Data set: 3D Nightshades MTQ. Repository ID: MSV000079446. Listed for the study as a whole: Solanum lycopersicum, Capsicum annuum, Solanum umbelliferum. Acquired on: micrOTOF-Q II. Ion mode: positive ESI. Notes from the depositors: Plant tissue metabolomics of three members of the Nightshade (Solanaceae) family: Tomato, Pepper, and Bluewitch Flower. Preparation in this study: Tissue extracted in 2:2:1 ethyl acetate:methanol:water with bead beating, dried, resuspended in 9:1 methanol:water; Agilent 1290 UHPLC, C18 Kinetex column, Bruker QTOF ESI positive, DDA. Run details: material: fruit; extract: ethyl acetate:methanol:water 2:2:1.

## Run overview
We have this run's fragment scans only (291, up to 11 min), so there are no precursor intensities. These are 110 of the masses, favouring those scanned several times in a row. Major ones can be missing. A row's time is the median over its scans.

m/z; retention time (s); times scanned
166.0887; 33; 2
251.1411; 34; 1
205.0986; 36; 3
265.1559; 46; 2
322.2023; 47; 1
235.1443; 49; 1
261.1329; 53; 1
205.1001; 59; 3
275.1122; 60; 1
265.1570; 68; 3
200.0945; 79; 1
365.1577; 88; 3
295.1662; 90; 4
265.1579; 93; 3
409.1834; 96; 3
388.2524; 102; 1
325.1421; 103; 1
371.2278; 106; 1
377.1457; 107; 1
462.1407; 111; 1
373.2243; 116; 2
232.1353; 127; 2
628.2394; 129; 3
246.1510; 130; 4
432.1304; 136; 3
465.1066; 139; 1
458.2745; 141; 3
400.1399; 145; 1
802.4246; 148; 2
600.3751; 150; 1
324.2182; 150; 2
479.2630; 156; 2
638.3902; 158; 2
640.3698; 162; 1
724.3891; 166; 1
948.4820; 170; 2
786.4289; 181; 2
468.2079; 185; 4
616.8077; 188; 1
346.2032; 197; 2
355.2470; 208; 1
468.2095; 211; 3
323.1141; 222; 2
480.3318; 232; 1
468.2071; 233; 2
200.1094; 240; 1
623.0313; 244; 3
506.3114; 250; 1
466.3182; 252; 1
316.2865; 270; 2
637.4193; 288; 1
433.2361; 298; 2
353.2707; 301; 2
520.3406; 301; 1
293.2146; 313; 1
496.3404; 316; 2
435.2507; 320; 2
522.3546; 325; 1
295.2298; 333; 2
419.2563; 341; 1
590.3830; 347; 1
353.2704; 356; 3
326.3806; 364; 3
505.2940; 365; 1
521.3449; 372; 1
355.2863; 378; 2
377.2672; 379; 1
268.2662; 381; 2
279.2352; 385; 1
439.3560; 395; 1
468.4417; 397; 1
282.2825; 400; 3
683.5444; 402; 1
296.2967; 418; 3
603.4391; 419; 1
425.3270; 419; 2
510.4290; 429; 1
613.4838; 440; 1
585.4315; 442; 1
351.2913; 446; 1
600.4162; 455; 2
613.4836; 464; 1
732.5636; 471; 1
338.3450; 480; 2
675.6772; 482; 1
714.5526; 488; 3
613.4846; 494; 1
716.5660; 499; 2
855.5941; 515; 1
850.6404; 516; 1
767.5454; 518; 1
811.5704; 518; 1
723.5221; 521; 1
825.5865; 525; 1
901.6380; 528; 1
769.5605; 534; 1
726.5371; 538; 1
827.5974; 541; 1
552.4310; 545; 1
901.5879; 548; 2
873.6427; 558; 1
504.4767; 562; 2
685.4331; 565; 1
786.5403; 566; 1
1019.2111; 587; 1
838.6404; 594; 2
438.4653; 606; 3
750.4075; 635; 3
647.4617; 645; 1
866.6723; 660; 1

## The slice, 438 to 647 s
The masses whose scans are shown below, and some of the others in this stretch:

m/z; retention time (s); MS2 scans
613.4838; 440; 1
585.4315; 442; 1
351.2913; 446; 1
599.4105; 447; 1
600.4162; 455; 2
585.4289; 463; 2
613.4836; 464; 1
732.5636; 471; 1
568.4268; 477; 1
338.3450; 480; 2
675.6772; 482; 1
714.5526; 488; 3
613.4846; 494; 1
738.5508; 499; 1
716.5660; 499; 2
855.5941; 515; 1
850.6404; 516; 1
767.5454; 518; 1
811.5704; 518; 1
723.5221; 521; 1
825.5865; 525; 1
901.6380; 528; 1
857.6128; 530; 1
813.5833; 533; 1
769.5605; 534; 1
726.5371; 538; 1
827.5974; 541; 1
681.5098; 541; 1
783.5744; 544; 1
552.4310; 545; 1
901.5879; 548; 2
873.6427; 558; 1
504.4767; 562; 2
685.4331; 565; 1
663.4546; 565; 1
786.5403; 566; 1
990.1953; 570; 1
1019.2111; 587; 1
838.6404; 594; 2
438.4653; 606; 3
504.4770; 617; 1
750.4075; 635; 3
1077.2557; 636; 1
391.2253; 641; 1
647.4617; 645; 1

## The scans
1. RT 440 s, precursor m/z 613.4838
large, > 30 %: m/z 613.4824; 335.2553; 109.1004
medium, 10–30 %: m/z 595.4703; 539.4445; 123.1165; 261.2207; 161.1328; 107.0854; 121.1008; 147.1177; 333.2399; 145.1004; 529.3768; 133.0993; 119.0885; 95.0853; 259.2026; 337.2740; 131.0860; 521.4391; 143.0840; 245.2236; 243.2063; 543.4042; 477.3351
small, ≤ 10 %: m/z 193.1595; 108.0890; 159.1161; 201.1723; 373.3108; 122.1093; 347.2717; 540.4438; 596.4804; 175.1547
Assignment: Likely formula C39H64O5 ([M+H]+, ion C39H65O5+).
Peak assignments:
- 613.4824 C39H65O5+ (precursor)
- 595.4703 C39H63O4+
- 543.4042 C34H55O5+
- 539.4445 C36H59O3+
- 521.4391 C36H57O2+
- 373.3108 C25H41O2+
- 337.2740 C21H37O3+
- 335.2553 C21H35O3+
- 333.2399 C21H33O3+
- 261.2207 C18H29O+
- 193.1595 C13H21O+
- 161.1328 C12H17+
- 159.1161 C12H15+
- 147.1177 C11H15+
- 145.1004 C11H13+
- 131.0860 C10H11+
- 123.1165 C9H15+
- 121.1008 C9H13+
- 109.1004 C8H13+
- 107.0854 C8H11+
- 95.0853 C7H11+

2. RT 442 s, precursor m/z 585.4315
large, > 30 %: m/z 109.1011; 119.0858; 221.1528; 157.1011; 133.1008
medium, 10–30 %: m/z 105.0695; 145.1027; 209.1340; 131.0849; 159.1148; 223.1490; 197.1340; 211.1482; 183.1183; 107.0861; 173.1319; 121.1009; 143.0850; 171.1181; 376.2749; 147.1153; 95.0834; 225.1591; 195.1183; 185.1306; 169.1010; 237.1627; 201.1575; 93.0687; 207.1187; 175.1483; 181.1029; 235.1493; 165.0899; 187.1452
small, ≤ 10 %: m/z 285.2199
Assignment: Likely formula C40H56O3 ([M+H]+, ion C40H57O3+).
Candidates for C40H56O3 [M+H]+, with the chance of each:
- Antheraxanthin, CC(C=CC=C(C)C=CC1=C(C)CC(O)CC1(C)C)=CC=CC=C(C)C=CC=C(C)C=CC12OC1(C)CC(O)CC2(C)C (0.24)
- capsanthin, CC(C=CC=C(C)C=CC(=O)C1(C)CC(O)CC1(C)C)=CC=CC=C(C)C=CC=C(C)C=CC1=C(C)CC(O)CC1(C)C (0.21)
- CC(=O)CCCC(C)(C)C(=O)C=CC(C)=CC=CC(C)=CC=CC=C(C)C=CC=C(C)C=CC12OC1(C)CCCC2(C)C (0.04)
- something else (0.51)
Peak assignments:
- 285.2199 C20H29O+
- 237.1627 C18H21+
- 235.1493 C18H19+
- 223.1490 C17H19+
- 221.1528 C14H21O2+
- 211.1482 C16H19+
- 209.1340 C16H17+
- 207.1187 C16H15+
- 197.1340 C15H17+
- 195.1183 C15H15+
- 183.1183 C14H15+
- 181.1029 C14H13+
- 175.1483 C13H19+
- 173.1319 C13H17+
- 171.1181 C13H15+
- 169.1010 C13H13+
- 165.0899 C10H13O2+
- 157.1011 C12H13+
- 145.1027 C11H13+
- 143.0850 C11H11+
- 133.1008 C10H13+
- 131.0849 C10H11+
- 121.1009 C9H13+
- 119.0858 C9H11+
- 109.1011 C8H13+
- 107.0861 C8H11+
- 105.0695 C8H9+
- 93.0687 C7H9+

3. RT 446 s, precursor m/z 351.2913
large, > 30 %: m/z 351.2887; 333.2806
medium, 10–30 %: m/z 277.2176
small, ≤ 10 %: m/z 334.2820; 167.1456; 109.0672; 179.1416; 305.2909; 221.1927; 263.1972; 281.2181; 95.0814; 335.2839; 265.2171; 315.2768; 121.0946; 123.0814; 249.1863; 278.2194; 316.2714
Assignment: Tentative composition C22H39O3+.
Candidates for C22H38O3 [M+H]+, with the chance of each:
- 3,4-Dimethyl-5-pentyl-2-furanundecanoic acid, CCCCCc1oc(CCCCCCCCCCC(=O)O)c(C)c1C (0.28)
- 13-(3,4-dimethyl-5-propylfuran-2-yl)-tridecanoic acid, CCCc1oc(CCCCCCCCCCCCC(=O)O)c(C)c1C (0.03)
- something else (0.69)
Peak assignments:
- 351.2887 C22H39O3+ (precursor)
- 333.2806 C22H37O2+
- 277.2176 C18H29O2+
- 265.2171 C17H29O2+
- 249.1863 C16H25O2+
- 221.1927 C15H25O+
- 179.1416 C12H19O+
- 123.0814 C8H11O+

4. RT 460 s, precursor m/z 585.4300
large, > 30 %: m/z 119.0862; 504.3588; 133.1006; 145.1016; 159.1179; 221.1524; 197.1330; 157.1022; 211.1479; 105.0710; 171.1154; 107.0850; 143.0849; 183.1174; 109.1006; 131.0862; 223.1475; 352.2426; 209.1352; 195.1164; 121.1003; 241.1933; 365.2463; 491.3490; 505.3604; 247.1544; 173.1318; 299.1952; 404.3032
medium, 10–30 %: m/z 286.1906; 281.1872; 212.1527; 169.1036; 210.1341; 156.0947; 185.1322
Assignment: Likely formula C40H56O3 ([M+H]+, ion C40H57O3+).
Candidates for C40H56O3 [M+H]+, with the chance of each:
- Antheraxanthin, CC(C=CC=C(C)C=CC1=C(C)CC(O)CC1(C)C)=CC=CC=C(C)C=CC=C(C)C=CC12OC1(C)CC(O)CC2(C)C (0.38)
- capsanthin, CC(C=CC=C(C)C=CC(=O)C1(C)CC(O)CC1(C)C)=CC=CC=C(C)C=CC=C(C)C=CC1=C(C)CC(O)CC1(C)C (0.11)
- CC(C=CC=C(C)C=CC1C(C)=CC(O)CC1(C)C)=CC=CC=C(C)C=CC=C(C)C=CC12OC(CC1(C)C)CC2(C)O (in silico) (0.03)
- something else (0.48)
Peak assignments:
- 491.3490 C33H47O3+
- 365.2463 C25H33O2+
- 241.1933 C18H25+
- 223.1475 C17H19+
- 221.1524 C14H21O2+
- 211.1479 C16H19+
- 209.1352 C16H17+
- 197.1330 C15H17+
- 195.1164 C15H15+
- 185.1322 C14H17+
- 183.1174 C14H15+
- 173.1318 C13H17+
- 171.1154 C13H15+
- 169.1036 C13H13+
- 159.1179 C12H15+
- 157.1022 C12H13+
- 145.1016 C11H13+
- 143.0849 C11H11+
- 133.1006 C10H13+
- 131.0862 C10H11+
- 121.1003 C9H13+
- 119.0862 C9H11+
- 109.1006 C8H13+
- 107.0850 C8H11+
- 105.0710 C8H9+

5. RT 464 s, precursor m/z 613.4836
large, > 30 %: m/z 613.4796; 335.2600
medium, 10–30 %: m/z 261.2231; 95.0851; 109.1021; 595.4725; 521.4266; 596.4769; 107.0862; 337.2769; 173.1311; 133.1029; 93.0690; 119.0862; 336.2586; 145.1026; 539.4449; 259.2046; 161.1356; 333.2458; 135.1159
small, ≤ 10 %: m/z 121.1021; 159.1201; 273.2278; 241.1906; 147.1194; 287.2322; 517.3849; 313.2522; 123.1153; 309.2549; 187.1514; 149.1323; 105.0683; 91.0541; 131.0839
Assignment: Likely formula C39H64O5 ([M+H]+, ion C39H65O5+). Likely class: Glycerolipids.
Peak assignments:
- 613.4796 C39H65O5+ (precursor)
- 595.4725 C39H63O4+
- 539.4449 C36H59O3+
- 521.4266 C32H57O5+
- 517.3849 C32H53O5+
- 337.2769 C21H37O3+
- 335.2600 C21H35O3+
- 333.2458 C21H33O3+
- 313.2522 C22H33O+
- 261.2231 C18H29O+
- 259.2046 C18H27O+
- 173.1311 C13H17+
- 149.1323 C11H17+
- 145.1026 C11H13+
- 135.1159 C10H15+
- 133.1029 C10H13+
- 123.1153 C9H15+
- 121.1021 C9H13+
- 119.0862 C9H11+
- 109.1021 C8H13+
- 107.0862 C8H11+
- 105.0683 C8H9+
- 95.0851 C7H11+
- 93.0690 C7H9+
- 91.0541 C7H7+

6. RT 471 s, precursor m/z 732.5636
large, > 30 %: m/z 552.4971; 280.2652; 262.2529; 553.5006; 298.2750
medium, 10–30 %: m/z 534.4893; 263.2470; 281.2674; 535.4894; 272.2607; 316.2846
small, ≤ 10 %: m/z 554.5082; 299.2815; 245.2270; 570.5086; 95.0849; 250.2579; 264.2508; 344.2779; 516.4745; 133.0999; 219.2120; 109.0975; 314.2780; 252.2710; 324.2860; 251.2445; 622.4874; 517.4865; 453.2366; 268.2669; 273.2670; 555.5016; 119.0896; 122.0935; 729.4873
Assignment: Likely formula C40H77NO10 ([M+H]+, ion C40H78NO10+).
Peak assignments:
- 570.5086 C34H68NO5+
- 553.5006 C38H65O2+
- 552.4971 C34H66NO4+
- 535.4894 C38H63O+
- 534.4893 C34H64NO3+
- 344.2779 C19H38NO4+
- 316.2846 C18H38NO3+
- 298.2750 C18H36NO2+
- 280.2652 C18H34NO+
- 272.2607 C16H34NO2+
- 262.2529 C18H32N+
- 245.2270 C18H29+
- 95.0849 C7H11+

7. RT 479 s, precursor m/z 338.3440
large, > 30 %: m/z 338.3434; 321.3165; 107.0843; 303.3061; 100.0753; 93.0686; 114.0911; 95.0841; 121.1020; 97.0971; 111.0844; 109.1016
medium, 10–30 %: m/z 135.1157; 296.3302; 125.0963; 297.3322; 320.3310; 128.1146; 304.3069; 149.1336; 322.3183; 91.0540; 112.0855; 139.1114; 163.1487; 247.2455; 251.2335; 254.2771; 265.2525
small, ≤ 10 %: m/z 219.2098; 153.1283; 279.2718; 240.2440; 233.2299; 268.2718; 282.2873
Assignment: Probably FA 22:1 amide, C22H43NO, as [M+H]+.
Peak assignments:
- 338.3434 C22H44NO+ (precursor)
- 321.3165 C22H41O+
- 320.3310 C22H42N+
- 303.3061 C22H39+
- 296.3302 C20H42N+
- 279.2718 C19H35O+
- 265.2525 C18H33O+
- 163.1487 C12H19+
- 153.1283 C10H17O+
- 149.1336 C11H17+
- 139.1114 C9H15O+
- 135.1157 C10H15+
- 125.0963 C8H13O+
- 121.1020 C9H13+
- 114.0911 C6H12NO+
- 109.1016 C8H13+
- 107.0843 C8H11+
- 100.0753 C5H10NO+
- 95.0841 C7H11+
- 93.0686 C7H9+
- 91.0540 C7H7+

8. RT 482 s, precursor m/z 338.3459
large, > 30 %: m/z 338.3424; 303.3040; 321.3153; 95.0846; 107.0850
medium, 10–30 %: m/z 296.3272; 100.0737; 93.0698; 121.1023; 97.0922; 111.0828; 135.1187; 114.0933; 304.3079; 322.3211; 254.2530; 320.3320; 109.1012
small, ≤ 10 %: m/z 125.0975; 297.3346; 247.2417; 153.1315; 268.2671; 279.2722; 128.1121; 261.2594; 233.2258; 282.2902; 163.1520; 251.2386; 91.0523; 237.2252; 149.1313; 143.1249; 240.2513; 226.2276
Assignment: Tentatively the lipid FA 22:1 amide (C22H43NO, [M+H]+).
Peak assignments:
- 338.3424 C22H44NO+ (precursor)
- 321.3153 C22H41O+
- 320.3320 C22H42N+
- 303.3040 C22H39+
- 279.2722 C19H35O+
- 268.2671 C17H34NO+
- 261.2594 C19H33+
- 251.2386 C17H31O+
- 149.1313 C11H17+
- 135.1187 C10H15+
- 125.0975 C8H13O+
- 121.1023 C9H13+
- 114.0933 C6H12NO+
- 109.1012 C8H13+
- 107.0850 C8H11+
- 95.0846 C7H11+
- 93.0698 C7H9+

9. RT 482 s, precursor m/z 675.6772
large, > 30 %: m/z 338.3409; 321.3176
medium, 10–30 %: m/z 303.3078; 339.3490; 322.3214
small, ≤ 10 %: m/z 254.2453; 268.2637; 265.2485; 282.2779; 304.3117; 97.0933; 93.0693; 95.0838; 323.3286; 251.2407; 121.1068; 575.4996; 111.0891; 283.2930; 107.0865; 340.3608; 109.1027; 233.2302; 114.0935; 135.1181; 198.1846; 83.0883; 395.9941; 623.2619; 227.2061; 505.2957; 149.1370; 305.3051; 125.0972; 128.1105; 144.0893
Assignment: Elutes with scan 7, and the two masses fit one molecule, C22H43NO, as [M+H]+ there and [2M+H]+ here. So this ion is probably C44H87N2O2+.
Peak assignments:
- 338.3409 C22H44NO+
- 321.3176 C22H41O+
- 303.3078 C22H39+
- 282.2779 C18H36NO+
- 268.2637 C17H34NO+

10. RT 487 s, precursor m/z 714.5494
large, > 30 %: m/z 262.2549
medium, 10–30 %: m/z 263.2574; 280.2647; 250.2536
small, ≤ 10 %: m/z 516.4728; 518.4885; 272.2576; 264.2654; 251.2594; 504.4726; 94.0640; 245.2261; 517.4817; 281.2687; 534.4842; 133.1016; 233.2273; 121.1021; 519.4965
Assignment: Tentatively the lipid HexCer 34:2;O3 (C40H75NO9, [M+H]+).
Peak assignments:
- 280.2647 C18H34NO+
- 262.2549 C18H32N+
- 250.2536 C17H32N+

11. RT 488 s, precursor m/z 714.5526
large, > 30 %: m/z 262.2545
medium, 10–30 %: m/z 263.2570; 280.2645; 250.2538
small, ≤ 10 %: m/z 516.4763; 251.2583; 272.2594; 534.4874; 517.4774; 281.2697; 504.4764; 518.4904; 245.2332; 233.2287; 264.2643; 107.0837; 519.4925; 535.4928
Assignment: Tentatively the lipid HexCer 34:2;O3 (C40H75NO9, [M+H]+).
Peak assignments:
- 516.4763 C34H62NO2+
- 280.2645 C18H34NO+
- 262.2545 C18H32N+
- 250.2538 C17H32N+

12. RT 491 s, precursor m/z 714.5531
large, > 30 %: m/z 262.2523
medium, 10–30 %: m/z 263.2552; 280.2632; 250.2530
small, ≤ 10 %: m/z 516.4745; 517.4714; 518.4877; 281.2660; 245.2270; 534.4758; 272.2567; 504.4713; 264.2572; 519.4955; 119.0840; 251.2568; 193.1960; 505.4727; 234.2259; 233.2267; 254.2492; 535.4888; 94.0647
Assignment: Tentatively the lipid HexCer 34:2;O3 (C40H75NO9, [M+H]+).
Peak assignments:
- 516.4745 C34H62NO2+
- 280.2632 C18H34NO+
- 262.2523 C18H32N+
- 250.2530 C17H32N+

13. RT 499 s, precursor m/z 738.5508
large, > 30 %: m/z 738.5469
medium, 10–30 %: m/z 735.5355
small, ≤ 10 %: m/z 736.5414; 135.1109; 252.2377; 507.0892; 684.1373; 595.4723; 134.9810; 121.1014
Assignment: Composition C40H77NNaO9+; not identified further. Another ion of the same compound would help confirm this.

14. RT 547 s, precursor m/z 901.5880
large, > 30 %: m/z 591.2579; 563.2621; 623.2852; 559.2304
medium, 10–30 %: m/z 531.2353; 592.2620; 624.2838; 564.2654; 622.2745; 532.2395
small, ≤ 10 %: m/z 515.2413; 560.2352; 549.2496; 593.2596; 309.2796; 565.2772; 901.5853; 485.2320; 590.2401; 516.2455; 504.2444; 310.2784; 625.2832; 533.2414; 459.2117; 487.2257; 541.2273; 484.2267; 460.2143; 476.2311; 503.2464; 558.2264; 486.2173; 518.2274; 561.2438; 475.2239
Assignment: Tentative composition C56H77N4O6+. A better scan would help confirm this.
Candidates for C56H76N4O6 [M+H]+, with the chance of each:
- C=CC1=C(C)C2=NC1=CC1=NC(=CC3=C(C)C4=C(O)C(OC)(C(=O)OC)C(=C5NC(=C2)C(C)C5CCC(=O)OCC=C(C)CCCC(C)CCCC(C)CCCC(C)C)C4=N3)C(CC)=C1C (0.12)
- something else (0.88)
Peak assignments:
- 901.5853 C56H77N4O6+ (precursor)
- 623.2852 C36H39N4O6+
- 549.2496 C33H33N4O4+
- 504.2444 C30H34NO6+
- 310.2784 C19H36NO2+
- 309.2796 C20H37O2+

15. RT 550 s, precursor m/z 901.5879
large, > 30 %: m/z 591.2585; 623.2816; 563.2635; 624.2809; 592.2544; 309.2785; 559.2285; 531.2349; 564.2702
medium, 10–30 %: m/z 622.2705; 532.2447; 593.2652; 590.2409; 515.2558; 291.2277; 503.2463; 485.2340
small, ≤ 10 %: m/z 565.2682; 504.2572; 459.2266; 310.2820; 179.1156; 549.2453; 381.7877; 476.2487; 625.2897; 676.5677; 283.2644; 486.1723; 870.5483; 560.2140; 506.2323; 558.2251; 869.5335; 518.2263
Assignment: Tentative composition C56H77N4O6+. A better scan would help confirm this.
Candidates for C56H76N4O6 [M+H]+, with the chance of each:
- C=CC1=C(C)C2=NC1=CC1=NC(=CC3=C(C)C4=C(O)C(OC)(C(=O)OC)C(=C5NC(=C2)C(C)C5CCC(=O)OCC=C(C)CCCC(C)CCCC(C)CCCC(C)C)C4=N3)C(CC)=C1C (0.12)
- something else (0.88)
Peak assignments:
- 870.5483 C55H72N3O6+
- 623.2816 C36H39N4O6+
- 591.2585 C35H35N4O5+
- 564.2702 C36H38NO5+
- 563.2635 C34H35N4O4+
- 559.2285 C35H31N2O5+
- 558.2251 C36H32NO5+
- 518.2263 C29H32N3O6+
- 504.2572 C34H34NO3+
- 476.2487 C29H34NO5+
- 309.2785 C20H37O2+
- 291.2277 C14H31N2O4+
- 283.2644 C18H35O2+
- 179.1156 C5H15N4O3+

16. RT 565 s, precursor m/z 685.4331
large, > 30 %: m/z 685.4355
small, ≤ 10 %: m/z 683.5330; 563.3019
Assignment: Composition C42H63NaO4P+; not identified further. Another ion of the same compound would help confirm this.

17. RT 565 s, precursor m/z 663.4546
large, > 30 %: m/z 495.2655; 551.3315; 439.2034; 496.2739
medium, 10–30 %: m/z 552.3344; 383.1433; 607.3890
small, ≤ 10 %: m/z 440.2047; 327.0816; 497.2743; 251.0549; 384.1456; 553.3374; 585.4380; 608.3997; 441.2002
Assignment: Likely Tris(2,4-di-tert-butylphenyl)phosphate, CC(C)(C)c1ccc(OP(=O)(Oc2ccc(C(C)(C)C)cc2C(C)(C)C)Oc2ccc(C(C)(C)C)cc2C(C)(C)C)c(C(C)(C)C)c1 (C42H63O4P, [M+H]+).
Candidates for C42H63O4P [M+H]+, with the chance of each:
- Tris(2,4-di-tert-butylphenyl)phosphate, CC(C)(C)c1ccc(OP(=O)(Oc2ccc(C(C)(C)C)cc2C(C)(C)C)Oc2ccc(C(C)(C)C)cc2C(C)(C)C)c(C(C)(C)C)c1 (0.84)
- something else (0.16)
Peak assignments:
- 607.3890 C38H56O4P+
- 551.3315 C34H48O4P+
- 495.2655 C30H40O4P+
- 439.2034 C26H32O4P+
- 383.1433 C22H24O4P+

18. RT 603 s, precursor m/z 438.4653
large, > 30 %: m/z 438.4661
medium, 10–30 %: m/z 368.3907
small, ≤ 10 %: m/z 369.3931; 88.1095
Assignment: Composition C29H60NO+; not identified further.
Candidates for C29H59NO [M+H]+, with the chance of each:
- N-pentyltetracosanamide, CCCCCCCCCCCCCCCCCCCCCCCC(=O)NCCCCC (0.24)
- something else (0.76)
Peak assignments:
- 438.4661 C29H60NO+ (precursor)
- 368.3907 C24H50NO+

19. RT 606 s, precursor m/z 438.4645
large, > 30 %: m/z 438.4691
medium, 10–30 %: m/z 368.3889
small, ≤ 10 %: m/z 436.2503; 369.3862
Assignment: Tentative composition C29H60NO+.
Candidates for C29H59NO [M+H]+, with the chance of each:
- N-pentyltetracosanamide, CCCCCCCCCCCCCCCCCCCCCCCC(=O)NCCCCC (0.23)
- something else (0.77)
Peak assignments:
- 438.4691 C29H60NO+ (precursor)
- 368.3889 C24H50NO+

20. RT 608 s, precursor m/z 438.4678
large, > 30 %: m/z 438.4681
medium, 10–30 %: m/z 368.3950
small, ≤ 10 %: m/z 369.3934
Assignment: Tentative composition C29H60NO+. A better scan would help confirm this.

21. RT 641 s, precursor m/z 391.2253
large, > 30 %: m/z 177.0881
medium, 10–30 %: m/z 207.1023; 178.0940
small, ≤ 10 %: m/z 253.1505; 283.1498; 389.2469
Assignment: Best structure, with high confidence: Hexa(methoxymethyl)melamine, COCN(COC)c1nc(N(COC)COC)nc(N(COC)COC)n1 (C15H30N6O6, [M+H]+). Likely class: Organonitrogen compounds.
Candidates for C15H30N6O6 [M+H]+, with the chance of each:
- Hexa(methoxymethyl)melamine, COCN(COC)c1nc(N(COC)COC)nc(N(COC)COC)n1 (0.90)
- something else (0.10)
Peak assignments:
- 253.1505 C8H21N4O5+

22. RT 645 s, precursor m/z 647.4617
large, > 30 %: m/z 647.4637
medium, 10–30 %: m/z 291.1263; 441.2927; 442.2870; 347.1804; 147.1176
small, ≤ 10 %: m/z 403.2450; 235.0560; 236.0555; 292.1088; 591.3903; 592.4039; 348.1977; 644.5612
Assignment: Tentative composition C42H64O3P+.
Peak assignments:
- 647.4637 C42H64O3P+ (precursor)
- 403.2450 C24H36O3P+
- 147.1176 C11H15+

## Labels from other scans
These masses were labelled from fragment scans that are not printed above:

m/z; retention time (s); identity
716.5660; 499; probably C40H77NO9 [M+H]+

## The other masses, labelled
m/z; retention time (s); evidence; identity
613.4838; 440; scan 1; probably C39H64O5 [M+H]+
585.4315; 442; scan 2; probably C40H56O3 [M+H]+
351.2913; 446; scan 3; tentatively C22H39O3+
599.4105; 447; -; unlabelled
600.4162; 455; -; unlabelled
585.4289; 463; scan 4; probably C40H56O3 [M+H]+
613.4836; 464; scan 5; probably C39H64O5 [M+H]+
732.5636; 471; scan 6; probably C40H77NO10 [M+H]+
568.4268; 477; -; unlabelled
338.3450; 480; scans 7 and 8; likely FA 22:1 amide, C22H43NO [M+H]+, usually a lab contaminant
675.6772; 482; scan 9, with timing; probably [2M+H]+ of the molecule that gives 338.3450 (likely FA 22:1 amide), usually a lab contaminant
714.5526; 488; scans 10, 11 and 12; tentatively HexCer 34:2;O3, C40H75NO9 [M+H]+
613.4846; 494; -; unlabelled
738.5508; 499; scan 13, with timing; probably [M+Na]+ of the molecule that gives 716.5660 (C40H77NO9)
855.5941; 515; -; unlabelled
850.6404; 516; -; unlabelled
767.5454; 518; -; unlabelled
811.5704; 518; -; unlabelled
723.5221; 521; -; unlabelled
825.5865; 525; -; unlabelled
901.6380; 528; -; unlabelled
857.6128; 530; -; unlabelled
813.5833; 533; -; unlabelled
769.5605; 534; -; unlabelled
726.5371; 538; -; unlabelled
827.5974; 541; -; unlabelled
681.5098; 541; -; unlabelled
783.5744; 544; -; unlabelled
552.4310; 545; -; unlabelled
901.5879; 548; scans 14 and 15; tentatively C56H77N4O6+
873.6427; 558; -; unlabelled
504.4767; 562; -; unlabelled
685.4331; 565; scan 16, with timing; probably [M+Na]+ of the molecule that gives 663.4546 (likely Tris(2,4-di-tert-butylphenyl)phosphate), usually a lab contaminant
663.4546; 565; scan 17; likely Tris(2,4-di-tert-butylphenyl)phosphate, C42H63O4P [M+H]+, usually a lab contaminant
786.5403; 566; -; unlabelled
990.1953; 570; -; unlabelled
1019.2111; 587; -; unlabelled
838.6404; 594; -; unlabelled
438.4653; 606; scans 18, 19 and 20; C29H60NO+
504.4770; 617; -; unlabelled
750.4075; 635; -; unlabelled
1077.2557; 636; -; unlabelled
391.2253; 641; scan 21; Hexa(methoxymethyl)melamine, C15H30N6O6 [M+H]+, usually a lab contaminant
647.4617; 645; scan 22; tentatively C42H64O3P+

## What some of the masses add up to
- At 480 s, 2 masses probably come from one molecule, likely FA 22:1 amide (C22H43NO), usually a lab contaminant: 338.3450 [M+H]+ and 675.6772 [2M+H]+.
- At 499 s, 2 masses probably come from one molecule, C40H77NO9: 716.5660 [M+H]+ and 738.5508 [M+Na]+.
- At 565 s, 2 masses probably come from one molecule, likely Tris(2,4-di-tert-butylphenyl)phosphate (C42H63O4P), usually a lab contaminant: 663.4546 [M+H]+ and 685.4331 [M+Na]+.